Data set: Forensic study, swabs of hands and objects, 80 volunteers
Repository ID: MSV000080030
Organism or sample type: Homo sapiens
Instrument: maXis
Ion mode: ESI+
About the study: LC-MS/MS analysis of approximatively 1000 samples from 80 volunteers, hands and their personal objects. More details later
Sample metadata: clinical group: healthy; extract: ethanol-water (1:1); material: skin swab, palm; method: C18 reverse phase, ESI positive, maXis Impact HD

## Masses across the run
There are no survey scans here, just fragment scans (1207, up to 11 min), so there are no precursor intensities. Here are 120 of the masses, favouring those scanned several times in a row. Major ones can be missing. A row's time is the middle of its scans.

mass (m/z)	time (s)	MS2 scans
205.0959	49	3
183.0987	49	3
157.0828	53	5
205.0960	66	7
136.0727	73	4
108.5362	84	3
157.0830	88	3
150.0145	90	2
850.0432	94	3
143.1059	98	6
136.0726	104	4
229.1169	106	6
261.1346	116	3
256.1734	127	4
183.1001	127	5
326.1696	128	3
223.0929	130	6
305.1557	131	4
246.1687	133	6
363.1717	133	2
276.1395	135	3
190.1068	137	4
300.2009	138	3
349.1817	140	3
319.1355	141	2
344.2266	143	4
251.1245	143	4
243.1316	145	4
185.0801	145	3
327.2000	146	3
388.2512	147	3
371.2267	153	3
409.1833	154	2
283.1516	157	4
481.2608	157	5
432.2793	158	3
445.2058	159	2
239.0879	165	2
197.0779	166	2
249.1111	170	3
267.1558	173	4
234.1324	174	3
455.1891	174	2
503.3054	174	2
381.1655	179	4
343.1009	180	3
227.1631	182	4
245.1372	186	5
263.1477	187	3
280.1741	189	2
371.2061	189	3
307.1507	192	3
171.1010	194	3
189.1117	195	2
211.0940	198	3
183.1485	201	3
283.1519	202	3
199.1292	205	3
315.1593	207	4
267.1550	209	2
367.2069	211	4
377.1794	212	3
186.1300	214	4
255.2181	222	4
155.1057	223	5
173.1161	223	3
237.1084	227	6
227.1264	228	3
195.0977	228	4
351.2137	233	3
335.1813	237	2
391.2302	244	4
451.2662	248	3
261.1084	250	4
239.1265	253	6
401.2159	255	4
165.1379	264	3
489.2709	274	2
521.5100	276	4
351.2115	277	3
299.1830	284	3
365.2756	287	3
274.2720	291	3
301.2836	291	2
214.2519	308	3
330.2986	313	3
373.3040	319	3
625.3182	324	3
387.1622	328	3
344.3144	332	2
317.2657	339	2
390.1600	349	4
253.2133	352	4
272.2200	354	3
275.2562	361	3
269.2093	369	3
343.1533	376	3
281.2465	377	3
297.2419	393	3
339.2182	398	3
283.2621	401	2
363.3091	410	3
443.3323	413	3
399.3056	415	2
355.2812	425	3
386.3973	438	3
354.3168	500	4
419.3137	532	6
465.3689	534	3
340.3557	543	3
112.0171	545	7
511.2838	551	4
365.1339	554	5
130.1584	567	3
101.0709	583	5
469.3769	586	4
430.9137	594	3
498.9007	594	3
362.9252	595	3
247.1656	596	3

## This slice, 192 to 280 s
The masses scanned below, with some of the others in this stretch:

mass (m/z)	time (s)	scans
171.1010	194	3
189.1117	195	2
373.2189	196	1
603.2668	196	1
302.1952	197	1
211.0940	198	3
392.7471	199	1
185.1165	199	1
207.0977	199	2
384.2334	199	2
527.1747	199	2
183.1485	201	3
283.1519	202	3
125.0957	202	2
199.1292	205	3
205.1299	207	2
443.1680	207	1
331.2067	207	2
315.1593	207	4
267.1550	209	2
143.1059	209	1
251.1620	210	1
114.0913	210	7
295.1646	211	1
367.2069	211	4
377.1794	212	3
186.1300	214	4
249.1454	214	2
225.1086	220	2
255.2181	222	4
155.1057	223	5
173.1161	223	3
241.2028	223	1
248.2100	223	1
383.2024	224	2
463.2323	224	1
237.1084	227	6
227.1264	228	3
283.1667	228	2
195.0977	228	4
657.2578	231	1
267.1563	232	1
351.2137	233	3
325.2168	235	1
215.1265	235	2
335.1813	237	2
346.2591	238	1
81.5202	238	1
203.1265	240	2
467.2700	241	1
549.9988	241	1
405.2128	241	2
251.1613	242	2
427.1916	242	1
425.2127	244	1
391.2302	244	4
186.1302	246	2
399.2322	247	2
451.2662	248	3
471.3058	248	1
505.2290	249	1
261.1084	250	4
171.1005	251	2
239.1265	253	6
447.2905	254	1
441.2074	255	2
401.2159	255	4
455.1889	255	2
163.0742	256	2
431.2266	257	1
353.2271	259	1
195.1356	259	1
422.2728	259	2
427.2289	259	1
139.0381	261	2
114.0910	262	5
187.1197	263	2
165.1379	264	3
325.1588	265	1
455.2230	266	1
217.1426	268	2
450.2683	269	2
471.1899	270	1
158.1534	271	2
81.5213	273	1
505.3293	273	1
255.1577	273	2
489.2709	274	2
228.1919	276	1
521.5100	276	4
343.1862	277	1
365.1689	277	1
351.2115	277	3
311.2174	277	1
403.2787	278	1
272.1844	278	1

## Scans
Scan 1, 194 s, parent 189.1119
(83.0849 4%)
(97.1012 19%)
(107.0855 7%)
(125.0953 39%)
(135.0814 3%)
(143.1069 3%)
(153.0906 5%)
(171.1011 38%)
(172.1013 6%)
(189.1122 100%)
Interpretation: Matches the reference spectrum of Azelaic acid. Formula C9H16O4, ion [M+H]+, structure C(CCCCC(=O)O)CCC(=O)O. In shorthand, FA 9:1;O2.

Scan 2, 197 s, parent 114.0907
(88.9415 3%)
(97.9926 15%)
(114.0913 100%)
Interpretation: Tentative composition C6H12NO+. This scan alone may not settle the call.

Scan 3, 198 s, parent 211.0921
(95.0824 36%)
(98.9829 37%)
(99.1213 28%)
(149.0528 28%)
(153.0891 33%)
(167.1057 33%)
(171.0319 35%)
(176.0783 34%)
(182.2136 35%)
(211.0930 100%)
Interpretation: Appears at about the same time as scan 1, and the two masses fit one molecule, C9H16O4, as [M+H]+ there and [M+Na]+ here. The ion is then C9H16NaO4+.

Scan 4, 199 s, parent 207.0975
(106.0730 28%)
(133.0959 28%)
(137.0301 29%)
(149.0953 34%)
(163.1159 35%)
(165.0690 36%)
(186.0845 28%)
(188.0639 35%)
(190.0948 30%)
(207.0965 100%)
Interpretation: By mass alone: 133.0959 C5H13N2O2+. Formula: undetermined. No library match.

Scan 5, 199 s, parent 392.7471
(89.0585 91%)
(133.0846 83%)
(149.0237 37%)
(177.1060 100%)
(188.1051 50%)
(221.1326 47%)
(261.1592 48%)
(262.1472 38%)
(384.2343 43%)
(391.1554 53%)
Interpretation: By mass alone: 89.0585 C4H9O2+. Formula: undetermined. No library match.

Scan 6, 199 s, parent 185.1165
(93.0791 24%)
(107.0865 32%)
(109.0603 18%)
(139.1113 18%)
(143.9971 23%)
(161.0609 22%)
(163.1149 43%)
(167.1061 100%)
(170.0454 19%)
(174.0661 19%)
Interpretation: Precursor loses H2O to 167.1061, CH2O2 to 139.1113. Likely formula C10H16O3 ([M+H]+, ion C10H17O3+). Much of the strong signal is not assigned to this ion.

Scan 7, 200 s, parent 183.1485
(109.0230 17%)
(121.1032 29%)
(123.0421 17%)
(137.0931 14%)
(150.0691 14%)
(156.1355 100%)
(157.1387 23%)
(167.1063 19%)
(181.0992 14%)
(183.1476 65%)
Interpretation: Composition C10H19N2O+; not identified further. This scan alone may not settle the call. Much of the strong signal is not assigned to this ion.

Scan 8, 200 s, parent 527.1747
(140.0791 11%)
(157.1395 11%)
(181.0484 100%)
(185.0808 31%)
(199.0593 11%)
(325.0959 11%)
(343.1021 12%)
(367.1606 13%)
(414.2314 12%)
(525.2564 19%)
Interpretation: Composition C24H31O13+; not identified further. This scan alone may not settle the call. (p = 0.91)

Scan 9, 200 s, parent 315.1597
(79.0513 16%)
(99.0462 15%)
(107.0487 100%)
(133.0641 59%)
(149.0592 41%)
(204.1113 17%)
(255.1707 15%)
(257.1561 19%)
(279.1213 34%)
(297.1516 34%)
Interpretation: Composition C19H23O4+; not identified further. This scan alone may not settle the call. Much of the strong signal is not assigned to this ion.

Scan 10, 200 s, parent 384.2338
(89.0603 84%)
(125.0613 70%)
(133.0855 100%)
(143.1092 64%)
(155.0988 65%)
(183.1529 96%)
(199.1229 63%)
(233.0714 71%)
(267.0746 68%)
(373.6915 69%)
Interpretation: Tentative composition C18H35NNaO6+. This ion alone may not settle the call. Much of the strong signal is not assigned to this ion.

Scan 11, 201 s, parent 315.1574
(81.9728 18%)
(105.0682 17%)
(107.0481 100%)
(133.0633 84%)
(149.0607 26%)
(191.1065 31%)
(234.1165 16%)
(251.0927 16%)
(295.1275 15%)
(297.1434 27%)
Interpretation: Likely formula C19H22O4 ([M+H]+, ion C19H23O4+). Much of the strong signal is not assigned to this ion.

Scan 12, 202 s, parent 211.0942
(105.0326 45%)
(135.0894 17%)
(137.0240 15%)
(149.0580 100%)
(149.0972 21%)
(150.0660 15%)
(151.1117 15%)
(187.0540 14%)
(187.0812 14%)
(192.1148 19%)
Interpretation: Comes out with scan 1, and together they fit one molecule, C9H16O4, as [M+H]+ there and [M+Na]+ here. From this scan alone: Composition C11H15O4+; not identified further. This scan alone may not settle the call. Much of the strong signal is not assigned to this ion.

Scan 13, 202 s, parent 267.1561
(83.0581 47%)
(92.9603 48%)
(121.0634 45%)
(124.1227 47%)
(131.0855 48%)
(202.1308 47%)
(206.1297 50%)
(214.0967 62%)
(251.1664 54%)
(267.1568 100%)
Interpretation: Tentative composition C15H23O4+. This scan alone may not settle the call. Much of the strong signal is not assigned to this ion.

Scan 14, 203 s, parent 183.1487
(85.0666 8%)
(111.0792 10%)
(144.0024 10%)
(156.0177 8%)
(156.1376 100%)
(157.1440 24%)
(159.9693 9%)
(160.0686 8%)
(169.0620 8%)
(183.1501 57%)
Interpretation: Precursor loses HCN to 156.1376. Likely formula C10H18N2O ([M+H]+, ion C10H19N2O+). (p = 0.72)

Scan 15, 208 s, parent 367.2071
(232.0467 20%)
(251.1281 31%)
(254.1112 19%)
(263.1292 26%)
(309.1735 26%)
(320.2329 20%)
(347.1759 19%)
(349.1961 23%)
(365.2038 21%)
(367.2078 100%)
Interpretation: Precursor loses H2O to 349.1961. Tentative composition C18H32NaO6+. This ion alone may not settle the call. Much of the strong signal is not assigned to this ion.

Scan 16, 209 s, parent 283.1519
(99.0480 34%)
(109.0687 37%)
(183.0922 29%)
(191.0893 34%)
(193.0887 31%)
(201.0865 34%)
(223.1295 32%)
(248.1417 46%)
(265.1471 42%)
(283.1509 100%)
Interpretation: Tentative composition C15H23O5+. This spectrum alone may not be enough to confirm it. Much of the strong signal is not assigned to this ion.

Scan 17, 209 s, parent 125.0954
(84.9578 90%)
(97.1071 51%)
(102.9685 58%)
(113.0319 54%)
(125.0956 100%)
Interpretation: Tentative composition C8H13O+. This scan alone may not settle the call. Much of the strong signal is not assigned to this ion.

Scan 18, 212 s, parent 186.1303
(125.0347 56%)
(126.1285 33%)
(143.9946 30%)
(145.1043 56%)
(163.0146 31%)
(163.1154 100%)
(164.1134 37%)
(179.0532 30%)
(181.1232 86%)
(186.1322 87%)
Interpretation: By mass alone: 126.1285 C8H16N+. Formula: undetermined. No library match.

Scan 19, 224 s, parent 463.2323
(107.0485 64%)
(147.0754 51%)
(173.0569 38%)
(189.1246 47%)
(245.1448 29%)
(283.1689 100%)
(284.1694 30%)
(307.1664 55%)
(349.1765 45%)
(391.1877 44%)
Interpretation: Precursor loses C6H12O6 to 283.1689. Tentative composition C25H35O8+. This scan alone may not settle the call. Much of the strong signal is not assigned to this ion.

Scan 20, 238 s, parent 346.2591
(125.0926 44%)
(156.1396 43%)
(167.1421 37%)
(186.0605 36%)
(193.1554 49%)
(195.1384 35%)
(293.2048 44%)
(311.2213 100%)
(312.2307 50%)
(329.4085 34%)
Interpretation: Precursor loses H2O + NH3 to 311.2213. Tentative composition C18H36NO5+. This scan alone may not settle the call. Much of the strong signal is not assigned to this ion.

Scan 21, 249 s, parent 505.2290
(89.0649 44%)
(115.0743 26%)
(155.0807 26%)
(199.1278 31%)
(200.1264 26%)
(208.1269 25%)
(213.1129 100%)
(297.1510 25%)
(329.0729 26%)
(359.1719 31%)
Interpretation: Precursor loses C6H10O4 to 359.1719. Tentative composition C23H37O12+. This scan alone may not settle the call. Much of the strong signal is not assigned to this ion.

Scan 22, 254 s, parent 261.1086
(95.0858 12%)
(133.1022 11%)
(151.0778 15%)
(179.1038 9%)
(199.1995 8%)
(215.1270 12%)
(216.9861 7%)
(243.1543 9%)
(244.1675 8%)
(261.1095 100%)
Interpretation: Composition C13H18NaO4+; not identified further. This ion alone may not settle the call.

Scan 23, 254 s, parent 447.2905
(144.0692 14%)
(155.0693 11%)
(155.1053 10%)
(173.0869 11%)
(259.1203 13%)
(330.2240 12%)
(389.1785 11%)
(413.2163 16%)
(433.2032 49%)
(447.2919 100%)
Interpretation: Tentative composition C21H44NaO8+. This ion alone may not settle the call.

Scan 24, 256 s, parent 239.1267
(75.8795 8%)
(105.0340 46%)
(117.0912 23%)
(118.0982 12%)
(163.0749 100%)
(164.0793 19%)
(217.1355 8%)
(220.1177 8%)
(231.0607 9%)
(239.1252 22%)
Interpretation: Likely formula C13H18O4 ([M+H]+, ion C13H19O4+). This scan alone may not settle the call. (p = 0.91).
Chance of each structure for C13H18O4 [M+H]+:
  1-(2-hydroxypropoxy)propan-2-yl benzoate, CC(O)COCC(C)OC(=O)c1ccccc1 (0.35)
  1-(1-hydroxypropan-2-yloxy)propan-2-yl benzoate, CC(CO)OCC(C)OC(=O)c1ccccc1 (0.07)
  something else (0.58)

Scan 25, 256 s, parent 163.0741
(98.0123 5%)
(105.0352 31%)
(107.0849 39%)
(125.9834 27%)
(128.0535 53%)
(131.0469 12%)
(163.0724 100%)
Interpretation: Precursor loses CH4O to 131.0469. By mass alone: 107.0849 C8H11+. Formula: undetermined. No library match.

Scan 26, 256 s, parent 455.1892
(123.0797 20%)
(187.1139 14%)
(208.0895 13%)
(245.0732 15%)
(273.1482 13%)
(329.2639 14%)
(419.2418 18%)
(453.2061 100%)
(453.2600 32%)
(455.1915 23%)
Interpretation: Tentative composition C20H32NaO10+. This ion alone may not settle the call. Much of the strong signal is not assigned to this ion.

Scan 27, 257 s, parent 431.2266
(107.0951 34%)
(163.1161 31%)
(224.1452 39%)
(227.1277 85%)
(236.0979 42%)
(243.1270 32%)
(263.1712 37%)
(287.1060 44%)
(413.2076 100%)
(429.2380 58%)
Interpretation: Formula: undetermined. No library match.

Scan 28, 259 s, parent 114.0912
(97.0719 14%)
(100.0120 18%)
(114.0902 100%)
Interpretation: Composition C6H12NO+; not identified further. This scan alone may not settle the call.

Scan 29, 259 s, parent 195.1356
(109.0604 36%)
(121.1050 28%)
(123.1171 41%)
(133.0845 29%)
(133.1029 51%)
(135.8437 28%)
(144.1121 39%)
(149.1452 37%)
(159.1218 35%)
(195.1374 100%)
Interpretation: By mass alone: 123.1171 C9H15+. Formula: undetermined. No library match.

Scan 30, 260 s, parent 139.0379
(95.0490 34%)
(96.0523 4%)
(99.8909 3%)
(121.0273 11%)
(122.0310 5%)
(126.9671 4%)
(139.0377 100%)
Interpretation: Precursor loses H2O to 121.0273, CO2 to 95.0490. Likely formula C7H6O3 ([M+H]+, ion C7H7O3+). (p = 0.81). Likely class: Benzene and substituted derivatives. This scan alone may not settle the call.
Chance of each structure for C7H6O3 [M+H]+:
  4-Hydroxybenzoic acid, O=C(O)c1ccc(O)cc1 (0.27)
  3-hydroxybenzoic acid, O=C(O)c1cccc(O)c1 (0.04)
  something else (0.69)

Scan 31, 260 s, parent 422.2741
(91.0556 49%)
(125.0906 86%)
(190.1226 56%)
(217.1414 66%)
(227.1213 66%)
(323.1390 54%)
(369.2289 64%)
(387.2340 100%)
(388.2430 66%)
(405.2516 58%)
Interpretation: Tentative composition C20H40NO8+. This ion alone may not settle the call.

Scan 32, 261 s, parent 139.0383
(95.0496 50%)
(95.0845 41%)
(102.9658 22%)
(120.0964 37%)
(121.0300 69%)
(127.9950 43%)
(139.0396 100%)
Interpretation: Precursor loses CO2 to 95.0496. Likely formula C7H6O3 ([M+H]+, ion C7H7O3+).

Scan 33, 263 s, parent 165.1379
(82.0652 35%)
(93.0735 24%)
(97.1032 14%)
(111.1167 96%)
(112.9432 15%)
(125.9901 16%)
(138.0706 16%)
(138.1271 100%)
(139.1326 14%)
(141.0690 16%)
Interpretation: Precursor loses HCN to 138.1271. Likely formula C10H16N2 ([M+H]+, ion C10H17N2+). This scan alone may not settle the call. (p = 0.85).
Chance of each structure for C10H16N2 [M+H]+:
  2,5-diisocyano-2,4-dimethylhexane, [C-]#[N+]C(C)C(C)CC(C)(C)[N+]#[C-] (0.08)
  1-isocyano-4-(isocyanomethyl)heptane, [C-]#[N+]CCCC(CCC)C[N+]#[C-] (0.03)
  something else (0.89)

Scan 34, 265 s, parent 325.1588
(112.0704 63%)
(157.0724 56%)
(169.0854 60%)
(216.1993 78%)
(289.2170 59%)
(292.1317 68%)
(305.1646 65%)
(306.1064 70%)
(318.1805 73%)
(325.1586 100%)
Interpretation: Tentative composition C15H26NaO6+. This ion alone may not settle the call. Much of the strong signal is not assigned to this ion.

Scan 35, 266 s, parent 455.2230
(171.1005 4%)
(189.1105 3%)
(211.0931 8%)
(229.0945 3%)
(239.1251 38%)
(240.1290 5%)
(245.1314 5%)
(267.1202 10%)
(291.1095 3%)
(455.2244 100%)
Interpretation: Tentative composition C21H36NaO9+.

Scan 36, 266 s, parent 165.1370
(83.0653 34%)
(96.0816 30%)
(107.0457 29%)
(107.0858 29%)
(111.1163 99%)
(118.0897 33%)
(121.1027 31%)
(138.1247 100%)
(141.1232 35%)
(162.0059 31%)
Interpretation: Tentative composition C10H17N2+. This scan alone may not settle the call. Much of the strong signal is not assigned to this ion.

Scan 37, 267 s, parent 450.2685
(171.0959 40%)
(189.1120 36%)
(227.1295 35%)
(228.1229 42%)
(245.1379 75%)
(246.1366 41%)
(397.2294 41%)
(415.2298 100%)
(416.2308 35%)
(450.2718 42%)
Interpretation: Precursor loses H2O + NH3 to 415.2298. Composition C21H40NO9+; not identified further. This scan alone may not settle the call.

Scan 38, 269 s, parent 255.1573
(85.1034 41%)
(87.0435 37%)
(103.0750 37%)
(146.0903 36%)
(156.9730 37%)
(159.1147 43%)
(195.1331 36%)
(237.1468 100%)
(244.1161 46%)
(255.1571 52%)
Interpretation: Precursor loses H2O to 237.1468. Tentative composition C14H23O4+. Much of the strong signal is not assigned to this ion.

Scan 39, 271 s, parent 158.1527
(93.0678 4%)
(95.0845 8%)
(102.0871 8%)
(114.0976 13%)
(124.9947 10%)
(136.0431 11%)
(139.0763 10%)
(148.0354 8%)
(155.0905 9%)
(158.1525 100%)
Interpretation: Tentative composition C9H20NO+. This scan alone may not settle the call.

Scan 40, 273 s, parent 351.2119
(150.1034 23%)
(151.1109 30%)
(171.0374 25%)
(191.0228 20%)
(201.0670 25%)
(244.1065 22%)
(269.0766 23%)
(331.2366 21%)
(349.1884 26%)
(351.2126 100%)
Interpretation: Tentative composition C18H32NaO5+. This ion alone may not settle the call. Much of the strong signal is not assigned to this ion.

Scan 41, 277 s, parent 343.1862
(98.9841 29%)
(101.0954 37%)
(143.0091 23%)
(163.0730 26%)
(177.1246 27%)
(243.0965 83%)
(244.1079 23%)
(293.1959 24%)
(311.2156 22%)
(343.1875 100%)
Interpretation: Formula: undetermined. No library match.

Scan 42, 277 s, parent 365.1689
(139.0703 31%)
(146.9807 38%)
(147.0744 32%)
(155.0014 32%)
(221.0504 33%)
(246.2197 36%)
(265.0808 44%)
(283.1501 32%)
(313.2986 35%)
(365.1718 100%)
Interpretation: Tentative composition C14H31NaO7P+. This spectrum alone may not be enough to confirm it.

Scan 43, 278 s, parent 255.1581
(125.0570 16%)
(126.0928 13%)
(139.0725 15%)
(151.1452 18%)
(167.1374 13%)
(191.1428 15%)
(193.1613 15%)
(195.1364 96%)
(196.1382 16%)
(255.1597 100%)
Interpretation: Precursor loses C2H4O2 to 195.1364, CH2O2 + H2O to 191.1428. Tentative composition C14H23O4+.

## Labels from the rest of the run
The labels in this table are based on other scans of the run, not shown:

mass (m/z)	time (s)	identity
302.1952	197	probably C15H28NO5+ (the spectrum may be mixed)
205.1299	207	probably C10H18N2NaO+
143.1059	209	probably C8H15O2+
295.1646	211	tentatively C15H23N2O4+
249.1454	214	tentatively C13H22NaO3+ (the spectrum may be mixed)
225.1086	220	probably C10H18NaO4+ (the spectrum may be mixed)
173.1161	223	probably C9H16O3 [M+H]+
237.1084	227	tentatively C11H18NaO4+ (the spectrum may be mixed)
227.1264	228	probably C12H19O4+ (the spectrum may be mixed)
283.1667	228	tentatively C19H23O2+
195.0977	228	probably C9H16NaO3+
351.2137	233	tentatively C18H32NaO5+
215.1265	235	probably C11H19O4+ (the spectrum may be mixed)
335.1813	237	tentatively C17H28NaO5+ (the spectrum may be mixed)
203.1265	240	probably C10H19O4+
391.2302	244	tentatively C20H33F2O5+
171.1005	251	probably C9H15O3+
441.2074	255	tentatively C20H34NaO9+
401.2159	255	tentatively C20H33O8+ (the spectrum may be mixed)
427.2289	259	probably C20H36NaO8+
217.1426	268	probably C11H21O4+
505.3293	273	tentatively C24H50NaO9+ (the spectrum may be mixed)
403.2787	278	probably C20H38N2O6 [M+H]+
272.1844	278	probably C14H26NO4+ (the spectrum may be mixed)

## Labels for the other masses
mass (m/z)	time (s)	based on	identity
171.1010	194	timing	probably [M+H-H2O]+ of the molecule that gives 189.1117 (putatively Azelaic acid)
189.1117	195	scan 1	putatively Azelaic acid, C9H16O4 [M+H]+
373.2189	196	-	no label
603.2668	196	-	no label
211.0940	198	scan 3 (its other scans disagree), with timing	probably [M+Na]+ of the molecule that gives 189.1117 (putatively Azelaic acid)
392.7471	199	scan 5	no label
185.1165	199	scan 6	probably C10H16O3 [M+H]+ (the spectrum may be mixed)
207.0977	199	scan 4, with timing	probably [M+Na]+ of the molecule that gives 185.1165 (C10H16O3)
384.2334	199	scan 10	tentatively C18H35NNaO6+ (the spectrum may be mixed)
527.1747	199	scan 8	probably C24H31O13+
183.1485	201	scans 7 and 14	probably C10H18N2O [M+H]+
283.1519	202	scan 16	tentatively C15H23O5+ (the spectrum may be mixed)
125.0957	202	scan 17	tentatively C8H13O+ (the spectrum may be mixed)
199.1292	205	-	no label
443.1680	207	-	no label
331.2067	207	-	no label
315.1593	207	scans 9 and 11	probably C19H22O4 [M+H]+ (the spectrum may be mixed)
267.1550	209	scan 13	tentatively C15H23O4+ (the spectrum may be mixed)
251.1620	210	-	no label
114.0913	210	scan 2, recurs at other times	tentatively C6H12NO+ (perhaps background, or a peak's tail)
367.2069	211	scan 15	tentatively C18H32NaO6+ (the spectrum may be mixed)
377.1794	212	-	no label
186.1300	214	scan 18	no label
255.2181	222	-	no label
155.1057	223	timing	probably [M+H-H2O]+ of the molecule that gives 173.1161 (C9H16O3)
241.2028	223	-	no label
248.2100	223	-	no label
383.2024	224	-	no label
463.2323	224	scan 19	tentatively C25H35O8+ (the spectrum may be mixed)
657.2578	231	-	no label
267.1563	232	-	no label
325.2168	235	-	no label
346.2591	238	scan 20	tentatively C18H36NO5+ (the spectrum may be mixed)
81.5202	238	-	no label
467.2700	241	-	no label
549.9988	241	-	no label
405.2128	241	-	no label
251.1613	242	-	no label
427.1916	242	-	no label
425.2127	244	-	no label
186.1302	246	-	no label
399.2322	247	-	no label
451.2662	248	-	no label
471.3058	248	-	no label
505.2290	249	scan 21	tentatively C23H37O12+ (the spectrum may be mixed)
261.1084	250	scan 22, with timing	probably [M+Na]+ of the molecule that gives 239.1265 (C13H18O4)
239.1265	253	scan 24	probably C13H18O4 [M+H]+
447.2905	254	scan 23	tentatively C21H44NaO8+
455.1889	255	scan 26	tentatively C20H32NaO10+ (the spectrum may be mixed)
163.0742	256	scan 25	no label
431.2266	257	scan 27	no label
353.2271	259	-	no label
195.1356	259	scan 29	no label
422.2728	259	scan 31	tentatively C20H40NO8+
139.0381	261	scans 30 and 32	probably C7H6O3 [M+H]+
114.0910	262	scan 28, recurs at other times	probably C6H12NO+ (perhaps background, or a peak's tail)
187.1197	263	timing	probably [M+Na]+ of the molecule that gives 165.1379 (C10H16N2)
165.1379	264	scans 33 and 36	probably C10H16N2 [M+H]+
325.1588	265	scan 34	tentatively C15H26NaO6+ (the spectrum may be mixed)
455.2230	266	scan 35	tentatively C21H36NaO9+
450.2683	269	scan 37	probably C21H40NO9+
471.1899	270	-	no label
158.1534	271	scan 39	tentatively C9H20NO+
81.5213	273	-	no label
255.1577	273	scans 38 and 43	tentatively C14H23O4+ (the spectrum may be mixed)
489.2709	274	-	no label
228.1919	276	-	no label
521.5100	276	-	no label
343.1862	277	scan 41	no label
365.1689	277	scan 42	tentatively C14H31NaO7P+
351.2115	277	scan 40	tentatively C18H32NaO5+ (the spectrum may be mixed)
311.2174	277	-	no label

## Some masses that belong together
- At 195 s, 3 masses probably come from one molecule, putatively Azelaic acid (C9H16O4): 189.1117 [M+H]+, 211.0940 [M+Na]+ and 171.1010 [M+H-H2O]+.
- At 199 s, 2 masses probably come from one molecule, C10H16O3: 185.1165 [M+H]+ and 207.0977 [M+Na]+.
- At 223 s, 2 masses probably come from one molecule, C9H16O3: 173.1161 [M+H]+ and 155.1057 [M+H-H2O]+.
- At 253 s, 2 masses probably come from one molecule, C13H18O4: 239.1265 [M+H]+ and 261.1084 [M+Na]+.
- At 264 s, 2 masses probably come from one molecule, C10H16N2: 165.1379 [M+H]+ and 187.1197 [M+Na]+.